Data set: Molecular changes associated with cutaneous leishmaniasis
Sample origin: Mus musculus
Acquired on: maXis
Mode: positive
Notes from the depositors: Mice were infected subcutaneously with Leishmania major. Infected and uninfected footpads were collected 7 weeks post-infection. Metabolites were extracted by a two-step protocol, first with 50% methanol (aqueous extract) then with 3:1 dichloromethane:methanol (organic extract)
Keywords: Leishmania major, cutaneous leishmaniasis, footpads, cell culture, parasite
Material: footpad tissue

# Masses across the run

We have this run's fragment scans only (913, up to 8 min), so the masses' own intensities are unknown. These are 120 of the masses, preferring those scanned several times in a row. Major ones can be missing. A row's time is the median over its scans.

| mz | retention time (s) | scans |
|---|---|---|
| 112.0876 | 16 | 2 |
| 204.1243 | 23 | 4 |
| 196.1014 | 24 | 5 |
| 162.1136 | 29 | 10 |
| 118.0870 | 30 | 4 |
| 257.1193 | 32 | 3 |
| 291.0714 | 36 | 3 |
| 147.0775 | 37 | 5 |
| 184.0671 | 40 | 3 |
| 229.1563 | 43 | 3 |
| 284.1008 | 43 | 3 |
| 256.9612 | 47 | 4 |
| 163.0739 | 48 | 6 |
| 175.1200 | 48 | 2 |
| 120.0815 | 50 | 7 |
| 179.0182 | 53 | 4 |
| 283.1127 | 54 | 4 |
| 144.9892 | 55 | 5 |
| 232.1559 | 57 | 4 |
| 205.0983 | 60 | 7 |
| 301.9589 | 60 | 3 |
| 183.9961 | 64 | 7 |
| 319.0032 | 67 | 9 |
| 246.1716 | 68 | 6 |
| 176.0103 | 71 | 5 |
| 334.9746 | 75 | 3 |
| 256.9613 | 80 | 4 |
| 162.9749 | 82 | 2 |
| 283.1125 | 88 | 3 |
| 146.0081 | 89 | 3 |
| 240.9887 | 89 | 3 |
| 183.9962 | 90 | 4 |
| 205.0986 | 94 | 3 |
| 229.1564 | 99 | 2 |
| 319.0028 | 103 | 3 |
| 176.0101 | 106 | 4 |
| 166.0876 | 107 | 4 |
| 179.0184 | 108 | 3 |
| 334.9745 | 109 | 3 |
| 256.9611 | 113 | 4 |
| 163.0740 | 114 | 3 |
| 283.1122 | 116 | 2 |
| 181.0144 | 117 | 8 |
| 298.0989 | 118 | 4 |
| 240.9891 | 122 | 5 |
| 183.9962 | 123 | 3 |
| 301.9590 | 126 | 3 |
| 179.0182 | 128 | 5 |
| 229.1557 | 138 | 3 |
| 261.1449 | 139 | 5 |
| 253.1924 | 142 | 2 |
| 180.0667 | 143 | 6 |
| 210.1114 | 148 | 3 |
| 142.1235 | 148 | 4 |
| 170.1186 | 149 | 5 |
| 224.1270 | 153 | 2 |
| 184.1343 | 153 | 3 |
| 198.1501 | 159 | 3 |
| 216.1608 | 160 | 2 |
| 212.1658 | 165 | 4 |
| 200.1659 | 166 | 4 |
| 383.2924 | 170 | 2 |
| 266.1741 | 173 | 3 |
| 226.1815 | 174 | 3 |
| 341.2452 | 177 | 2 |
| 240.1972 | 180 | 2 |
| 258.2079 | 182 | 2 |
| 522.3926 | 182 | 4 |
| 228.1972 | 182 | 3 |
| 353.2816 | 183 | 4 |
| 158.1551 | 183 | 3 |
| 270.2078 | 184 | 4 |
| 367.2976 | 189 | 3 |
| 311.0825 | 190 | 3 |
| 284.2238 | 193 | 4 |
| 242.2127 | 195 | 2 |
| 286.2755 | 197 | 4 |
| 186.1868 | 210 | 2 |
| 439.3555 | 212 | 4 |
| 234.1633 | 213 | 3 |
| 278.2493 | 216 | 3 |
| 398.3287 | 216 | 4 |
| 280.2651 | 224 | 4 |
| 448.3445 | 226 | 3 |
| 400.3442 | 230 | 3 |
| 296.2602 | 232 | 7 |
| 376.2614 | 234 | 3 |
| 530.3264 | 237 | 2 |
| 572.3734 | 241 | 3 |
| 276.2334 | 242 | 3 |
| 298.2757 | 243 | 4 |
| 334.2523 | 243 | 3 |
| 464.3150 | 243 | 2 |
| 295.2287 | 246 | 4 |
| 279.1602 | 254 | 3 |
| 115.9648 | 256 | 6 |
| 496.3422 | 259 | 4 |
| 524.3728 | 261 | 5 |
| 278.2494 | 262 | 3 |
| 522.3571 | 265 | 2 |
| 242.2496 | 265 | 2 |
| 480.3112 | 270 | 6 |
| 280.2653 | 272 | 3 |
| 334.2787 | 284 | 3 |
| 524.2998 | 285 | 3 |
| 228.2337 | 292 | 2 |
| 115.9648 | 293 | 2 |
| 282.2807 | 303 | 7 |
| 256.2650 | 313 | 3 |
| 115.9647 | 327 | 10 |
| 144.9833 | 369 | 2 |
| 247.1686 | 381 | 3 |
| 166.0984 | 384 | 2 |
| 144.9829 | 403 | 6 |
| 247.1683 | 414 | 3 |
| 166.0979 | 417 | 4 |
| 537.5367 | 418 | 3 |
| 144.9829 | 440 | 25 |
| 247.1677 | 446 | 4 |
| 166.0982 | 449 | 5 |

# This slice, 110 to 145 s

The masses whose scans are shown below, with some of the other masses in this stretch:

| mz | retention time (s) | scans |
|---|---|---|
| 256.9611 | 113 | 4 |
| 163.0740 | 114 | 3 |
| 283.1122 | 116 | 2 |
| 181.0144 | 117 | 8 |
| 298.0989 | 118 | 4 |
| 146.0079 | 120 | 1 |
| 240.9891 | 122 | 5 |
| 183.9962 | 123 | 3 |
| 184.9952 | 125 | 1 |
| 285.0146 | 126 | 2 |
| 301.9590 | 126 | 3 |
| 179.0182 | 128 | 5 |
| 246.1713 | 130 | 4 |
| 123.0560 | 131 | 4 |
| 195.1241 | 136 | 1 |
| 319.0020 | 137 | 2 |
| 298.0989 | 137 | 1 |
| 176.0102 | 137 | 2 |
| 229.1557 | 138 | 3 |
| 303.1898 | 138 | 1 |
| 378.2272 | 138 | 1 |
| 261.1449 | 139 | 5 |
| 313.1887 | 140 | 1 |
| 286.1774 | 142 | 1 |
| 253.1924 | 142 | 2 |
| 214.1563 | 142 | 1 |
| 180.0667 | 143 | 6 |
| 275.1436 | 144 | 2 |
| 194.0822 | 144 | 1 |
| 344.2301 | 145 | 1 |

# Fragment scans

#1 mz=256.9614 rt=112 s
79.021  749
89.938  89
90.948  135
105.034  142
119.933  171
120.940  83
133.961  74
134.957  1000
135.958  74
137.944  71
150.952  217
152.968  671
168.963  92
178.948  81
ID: Reads as inorganic or metal-containing ion. Estimated probability 0.80.

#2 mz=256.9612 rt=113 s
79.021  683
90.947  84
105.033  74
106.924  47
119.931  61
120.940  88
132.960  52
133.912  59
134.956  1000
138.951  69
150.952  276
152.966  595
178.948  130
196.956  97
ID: Reads as inorganic or metal-containing ion. Estimated probability 0.80.

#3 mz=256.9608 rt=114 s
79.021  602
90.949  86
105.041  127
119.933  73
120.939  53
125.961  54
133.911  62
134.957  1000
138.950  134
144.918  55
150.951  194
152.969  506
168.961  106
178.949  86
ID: Reads as inorganic or metal-containing ion. Estimated probability 0.80.

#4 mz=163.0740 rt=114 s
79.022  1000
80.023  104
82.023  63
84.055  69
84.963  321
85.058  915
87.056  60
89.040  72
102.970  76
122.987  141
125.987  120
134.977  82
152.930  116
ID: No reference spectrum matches. Formula: undetermined. Fragments with one fitting formula: 87.056 C3H7N2O+, 84.055 C3H6N3+.

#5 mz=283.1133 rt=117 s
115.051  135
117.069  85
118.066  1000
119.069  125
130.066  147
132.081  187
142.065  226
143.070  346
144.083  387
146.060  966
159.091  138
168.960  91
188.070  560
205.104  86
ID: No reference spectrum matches. Tentative formulas, best first: C13H19N2O3S+, score 0.16. Fragments with one fitting formula: 132.081 C9H10N+, 130.066 C9H8N+, 118.066 C8H8N+.

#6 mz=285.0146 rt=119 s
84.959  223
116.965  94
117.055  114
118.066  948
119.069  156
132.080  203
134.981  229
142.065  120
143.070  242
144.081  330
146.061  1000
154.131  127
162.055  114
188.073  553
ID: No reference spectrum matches. Formula: undetermined.

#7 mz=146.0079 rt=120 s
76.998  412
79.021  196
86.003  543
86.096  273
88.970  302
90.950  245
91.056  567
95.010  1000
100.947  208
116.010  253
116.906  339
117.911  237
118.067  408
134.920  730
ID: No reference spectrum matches. Formula: undetermined.

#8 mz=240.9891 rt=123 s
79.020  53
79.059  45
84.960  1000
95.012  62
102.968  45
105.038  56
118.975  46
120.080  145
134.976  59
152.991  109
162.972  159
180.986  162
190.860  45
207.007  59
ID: Reads as inorganic or metal-containing ion. Estimated probability 0.80.

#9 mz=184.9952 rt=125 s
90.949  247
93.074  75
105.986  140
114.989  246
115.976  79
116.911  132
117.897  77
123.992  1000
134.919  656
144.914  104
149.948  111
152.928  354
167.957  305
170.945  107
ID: Reads as inorganic or metal-containing ion. Estimated probability 0.80.

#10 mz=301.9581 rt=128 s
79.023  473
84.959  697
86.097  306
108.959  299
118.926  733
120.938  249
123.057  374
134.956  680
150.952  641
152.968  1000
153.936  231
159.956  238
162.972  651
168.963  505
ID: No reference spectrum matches. Formula: undetermined. Fragments with one fitting formula: 86.097 C5H12N+. Often a marker: 86.097 (leucine or isoleucine immonium); isomers are possible.

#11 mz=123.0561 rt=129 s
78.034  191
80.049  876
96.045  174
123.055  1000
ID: Likely Nicotinamide, NC(=O)c1cccnc1 (C6H6N2O, [M+H]+). Estimated probability 0.90. Class: Pyridines and derivatives.
Ranked candidates for C6H6N2O [M+H]+: Nicotinamide, NC(=O)c1cccnc1, p=0.90 | not listed, p=0.10
Peak assignments: m/z 78.034 C5H4N+ (loss of CH3NO) | m/z 80.049 C5H6N+ (loss of HNCO) | m/z 96.045 C5H6NO+ (loss of HCN) | m/z 123.055 C6H7N2O+ precursor

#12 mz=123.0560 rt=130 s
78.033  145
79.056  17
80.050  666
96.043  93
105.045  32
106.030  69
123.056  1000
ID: Composition C6H7N2O+; not identified further. Estimated probability 1.00. Class: Pyridines and derivatives.
Peak assignments: m/z 78.033 C5H4N+ (loss of CH3NO) | m/z 80.050 C5H6N+ (loss of HNCO) | m/z 96.043 C5H6NO+ (loss of HCN) | m/z 105.045 C6H5N2+ (loss of H2O) | m/z 106.030 C6H4NO+ (loss of NH3) | m/z 123.056 C6H7N2O+ precursor

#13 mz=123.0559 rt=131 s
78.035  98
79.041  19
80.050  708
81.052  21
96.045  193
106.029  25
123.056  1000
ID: Composition C6H7N2O+; not identified further. Estimated probability 1.00. Class: Pyridines and derivatives.
Peak assignments: m/z 78.035 C5H4N+ (loss of CH3NO) | m/z 80.050 C5H6N+ (loss of HNCO) | m/z 96.045 C5H6NO+ (loss of HCN) | m/z 123.056 C6H7N2O+ precursor

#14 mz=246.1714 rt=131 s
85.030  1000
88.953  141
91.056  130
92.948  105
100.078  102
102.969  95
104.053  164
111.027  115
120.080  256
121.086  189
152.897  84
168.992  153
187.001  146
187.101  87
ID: Ion formula probably C12H24NO4+. Estimated probability 0.84.
Peak assignments: m/z 85.030 C4H5O2+ (loss of C8H19NO2) | m/z 91.056 C7H7+ | m/z 120.080 C8H10N+ | m/z 121.086 C5H13O3+ (loss of C7H11NO)

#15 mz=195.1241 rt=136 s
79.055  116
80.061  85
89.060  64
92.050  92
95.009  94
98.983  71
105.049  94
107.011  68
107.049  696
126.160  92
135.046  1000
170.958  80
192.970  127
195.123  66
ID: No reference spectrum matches. Formula: undetermined. Fragments with one fitting formula: 92.050 C6H6N+, 89.060 C4H9O2+.

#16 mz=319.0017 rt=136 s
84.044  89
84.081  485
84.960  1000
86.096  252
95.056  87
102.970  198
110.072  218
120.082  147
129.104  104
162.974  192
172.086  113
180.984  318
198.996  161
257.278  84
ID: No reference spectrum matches. Formula: undetermined. Fragments with one fitting formula: 86.096 C5H12N+, 84.081 C5H10N+. Often a marker: 86.096 (leucine or isoleucine immonium), 84.081 (lysine or pipecolate immonium); isomers are possible.

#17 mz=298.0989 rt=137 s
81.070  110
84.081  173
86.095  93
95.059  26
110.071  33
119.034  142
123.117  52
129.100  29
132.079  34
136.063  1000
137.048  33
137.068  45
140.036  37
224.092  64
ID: Likely formula C11H15N5O3S ([M+H]+, ion C11H16N5O3S+). Estimated probability 0.86.
Ranked candidates for C11H15N5O3S [M+H]+: 5'-methylthioadenosine, CSCC1OC(n2cnc3c(N)ncnc32)C(O)C1O, p=0.10 | CSC1C(O)C(CO)OC1n1cnc2c(N)ncnc21, p=0.07 | CC1(n2cnc3c(N)ncnc32)OC(CO)C(O)C1S, p=0.06 | 2-(6-aminopurin-9-yl)-5-(2-sulfanylethyl)oxolane-3,4-diol, Nc1ncnc2c1ncn2C1OC(CCS)C(O)C1O, p=0.03 | not listed, p=0.74
Peak assignments: m/z 81.070 C6H9+ | m/z 84.081 C5H10N+ | m/z 86.095 C5H12N+ | m/z 119.034 C5H3N4+ (loss of C6H13NO3S) | m/z 136.063 C5H6N5+ (loss of C6H10O3S)

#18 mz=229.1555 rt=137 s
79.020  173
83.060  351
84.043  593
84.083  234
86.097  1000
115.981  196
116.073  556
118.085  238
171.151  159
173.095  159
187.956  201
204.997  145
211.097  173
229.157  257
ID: Likely formula C11H20N2O3 ([M+H]+, ion C11H21N2O3+). Estimated probability 0.81. Class: Carboxylic acids and derivatives.
Peak assignments: m/z 83.060 C4H7N2+ (loss of C7H14O3) | m/z 84.043 C4H6NO+ (loss of C7H15NO2) | m/z 86.097 C5H12N+ (loss of C6H9NO3) | m/z 118.085 C5H12NO2+ (loss of C6H9NO) | m/z 171.151 C9H19N2O+ (loss of C2H2O2) | m/z 229.157 C11H21N2O3+ precursor

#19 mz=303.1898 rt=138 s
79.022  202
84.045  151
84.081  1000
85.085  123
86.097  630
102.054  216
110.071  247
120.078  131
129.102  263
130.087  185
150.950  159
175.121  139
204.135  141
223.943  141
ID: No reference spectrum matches. Formula: undetermined. Fragments with one fitting formula: 102.054 C4H8NO2+, 86.097 C5H12N+, 84.081 C5H10N+. Often a marker: 86.097 (leucine or isoleucine immonium), 84.081 (lysine or pipecolate immonium); isomers are possible.

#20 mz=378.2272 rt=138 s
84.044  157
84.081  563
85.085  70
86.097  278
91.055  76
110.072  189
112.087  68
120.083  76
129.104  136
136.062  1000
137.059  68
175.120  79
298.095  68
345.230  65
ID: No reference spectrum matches. Formula: undetermined. Fragments with one fitting formula: 129.104 C6H13N2O+, 86.097 C5H12N+, 84.081 C5H10N+. Often a marker: 86.097 (leucine or isoleucine immonium), 84.081 (lysine or pipecolate immonium); isomers are possible.

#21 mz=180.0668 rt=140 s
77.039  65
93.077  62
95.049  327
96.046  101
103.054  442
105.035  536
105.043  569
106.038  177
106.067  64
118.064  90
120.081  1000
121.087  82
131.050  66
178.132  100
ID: Likely formula C9H9NO3 ([M+H]+, ion C9H10NO3+). Estimated probability 0.92.
Ranked candidates for C9H9NO3 [M+H]+: Hippuric acid, O=C(O)CNC(=O)c1ccccc1, p=0.26 | not listed, p=0.74
Peak assignments: m/z 77.039 C6H5+ (loss of C3H5NO3) | m/z 95.049 C6H7O+ (loss of C3H3NO2) | m/z 96.046 C5H6NO+ (loss of C4H4O2) | m/z 103.054 C8H7+ (loss of CH3NO3) | m/z 118.064 C8H8N+ (loss of CH2O3)

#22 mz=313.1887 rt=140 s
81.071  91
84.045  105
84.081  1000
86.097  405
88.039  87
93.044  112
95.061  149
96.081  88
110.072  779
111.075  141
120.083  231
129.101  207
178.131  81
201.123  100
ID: Likely formula C14H24N4O4 ([M+H]+, ion C14H25N4O4+). Estimated probability 0.71.
Peak assignments: m/z 81.071 C6H9+ | m/z 84.045 C4H6NO+ | m/z 84.081 C5H10N+ | m/z 86.097 C5H12N+ | m/z 88.039 C3H6NO2+ | m/z 93.044 C5H5N2+ | m/z 95.061 C5H7N2+ | m/z 96.081 C6H10N+ | m/z 110.072 C5H8N3+ | m/z 129.101 C6H13N2O+ (loss of C8H12N2O3) | m/z 201.123 C9H17N2O3+ (loss of C5H8N2O)

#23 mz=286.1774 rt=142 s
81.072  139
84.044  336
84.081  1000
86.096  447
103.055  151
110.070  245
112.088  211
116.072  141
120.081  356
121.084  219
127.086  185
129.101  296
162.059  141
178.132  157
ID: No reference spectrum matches. Tentative formulas, best first: C13H24N3O4+, score 0.21. Fragments with one fitting formula: 120.081 C8H10N+, 116.072 C5H10NO2+, 103.055 C8H7+, 86.096 C5H12N+, 84.081 C5H10N+. Often a marker: 120.081 (phenylalanine immonium), 86.096 (leucine or isoleucine immonium), 84.081 (lysine or pipecolate immonium); isomers are possible.

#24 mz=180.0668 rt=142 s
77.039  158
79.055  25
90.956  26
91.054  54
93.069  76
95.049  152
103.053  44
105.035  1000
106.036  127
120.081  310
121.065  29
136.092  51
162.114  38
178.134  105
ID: Likely Hippuric acid, O=C(O)CNC(=O)c1ccccc1 (C9H9NO3, [M+H]+). Estimated probability 0.73. Class: Benzene and substituted derivatives.
Ranked candidates for C9H9NO3 [M+H]+: Hippuric acid, O=C(O)CNC(=O)c1ccccc1, p=0.73 | not listed, p=0.27
Peak assignments: m/z 77.039 C6H5+ phenyl | m/z 91.054 C7H7+ (loss of C2H3NO3) | m/z 93.069 C7H9+ (loss of C2HNO3) | m/z 95.049 C6H7O+ (loss of C3H3NO2) | m/z 105.035 C7H5O+ benzoyl

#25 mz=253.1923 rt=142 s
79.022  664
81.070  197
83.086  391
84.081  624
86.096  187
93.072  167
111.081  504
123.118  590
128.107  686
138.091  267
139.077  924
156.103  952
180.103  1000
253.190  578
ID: Ion formula probably C14H25N2O2+. Estimated probability 0.53.
Peak assignments: m/z 81.070 C6H9+ (loss of C8H16N2O2) | m/z 83.086 C6H11+ (loss of C8H14N2O2) | m/z 84.081 C5H10N+ (loss of C9H15NO2) | m/z 86.096 C5H12N+ (loss of C9H13NO2) | m/z 111.081 C7H11O+ (loss of C7H14N2O) | m/z 123.118 C9H15+ (loss of C5H10N2O2) | m/z 128.107 C7H14NO+ (loss of C7H11NO) | m/z 138.091 C8H12NO+ (loss of C6H13NO) | m/z 139.077 C8H11O2+ (loss of C6H14N2) | m/z 156.103 C8H14NO2+ (loss of C6H11N) | m/z 180.103 C10H14NO2+ (loss of C4H11N) | m/z 253.190 C14H25N2O2+ precursor

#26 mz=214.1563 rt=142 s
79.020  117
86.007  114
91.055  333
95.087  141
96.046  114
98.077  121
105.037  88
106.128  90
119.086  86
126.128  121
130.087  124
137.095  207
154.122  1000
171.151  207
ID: Ion formula probably C10H20N3O2+. This spectrum alone may not be enough to confirm it. Estimated probability 0.76.
Peak assignments: m/z 91.055 C7H7+ | m/z 95.087 C7H11+ (loss of C3H9N3O2) | m/z 96.046 C5H6NO+ (loss of C5H14N2O) | m/z 119.086 C9H11+ | m/z 126.128 C8H16N+ (loss of C2H4N2O2) | m/z 130.087 C6H12NO2+ (loss of C4H8N2) | m/z 137.095 C9H13O+ (loss of CH7N3O) | m/z 154.122 C9H16NO+ (loss of CH4N2O) | m/z 171.151 C9H19N2O+ (loss of HNCO)

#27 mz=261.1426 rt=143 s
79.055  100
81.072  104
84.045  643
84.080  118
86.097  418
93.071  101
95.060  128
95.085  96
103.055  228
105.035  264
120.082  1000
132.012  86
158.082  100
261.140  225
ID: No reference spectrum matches. Formula: undetermined. Fragments with one fitting formula: 120.082 C8H10N+, 93.071 C7H9+, 86.097 C5H12N+, 84.080 C5H10N+, 84.045 C4H6NO+, 81.072 C6H9+, 79.055 C6H7+. Often a marker: 120.082 (phenylalanine immonium), 86.097 (leucine or isoleucine immonium), 84.045 (glutamate or glutamine fragment); isomers are possible.

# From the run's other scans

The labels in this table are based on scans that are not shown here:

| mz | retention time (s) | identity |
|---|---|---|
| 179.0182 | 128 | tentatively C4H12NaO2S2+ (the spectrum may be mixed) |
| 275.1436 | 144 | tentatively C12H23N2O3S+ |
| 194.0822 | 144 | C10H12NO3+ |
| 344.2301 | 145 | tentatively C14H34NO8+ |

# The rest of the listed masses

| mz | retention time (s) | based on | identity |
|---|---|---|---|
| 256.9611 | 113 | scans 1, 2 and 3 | probably an inorganic or metal-containing ion |
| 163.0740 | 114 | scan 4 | unknown |
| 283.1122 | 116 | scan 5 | unknown |
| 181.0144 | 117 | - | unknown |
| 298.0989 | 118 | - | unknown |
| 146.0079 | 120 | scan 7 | unknown |
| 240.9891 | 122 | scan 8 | probably an inorganic or metal-containing ion |
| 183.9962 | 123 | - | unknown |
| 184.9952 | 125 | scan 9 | probably an inorganic or metal-containing ion |
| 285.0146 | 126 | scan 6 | unknown |
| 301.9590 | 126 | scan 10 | unknown |
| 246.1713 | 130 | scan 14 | tentatively C12H24NO4+ |
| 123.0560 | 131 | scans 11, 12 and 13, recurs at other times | likely Nicotinamide, C6H6N2O [M+H]+ (perhaps background, or a peak's tail) |
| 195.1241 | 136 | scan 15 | unknown |
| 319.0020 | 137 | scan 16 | unknown |
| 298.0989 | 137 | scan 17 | probably C11H15N5O3S [M+H]+ |
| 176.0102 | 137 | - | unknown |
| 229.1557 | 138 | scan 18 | probably C11H20N2O3 [M+H]+ |
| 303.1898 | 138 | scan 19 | unknown |
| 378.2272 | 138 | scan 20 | unknown |
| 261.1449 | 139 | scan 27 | unknown |
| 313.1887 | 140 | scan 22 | probably C14H24N4O4 [M+H]+ |
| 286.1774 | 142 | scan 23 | unknown |
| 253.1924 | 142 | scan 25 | tentatively C14H25N2O2+ |
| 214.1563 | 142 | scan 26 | tentatively C10H20N3O2+ |
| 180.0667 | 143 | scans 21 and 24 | likely Hippuric acid, C9H9NO3 [M+H]+ |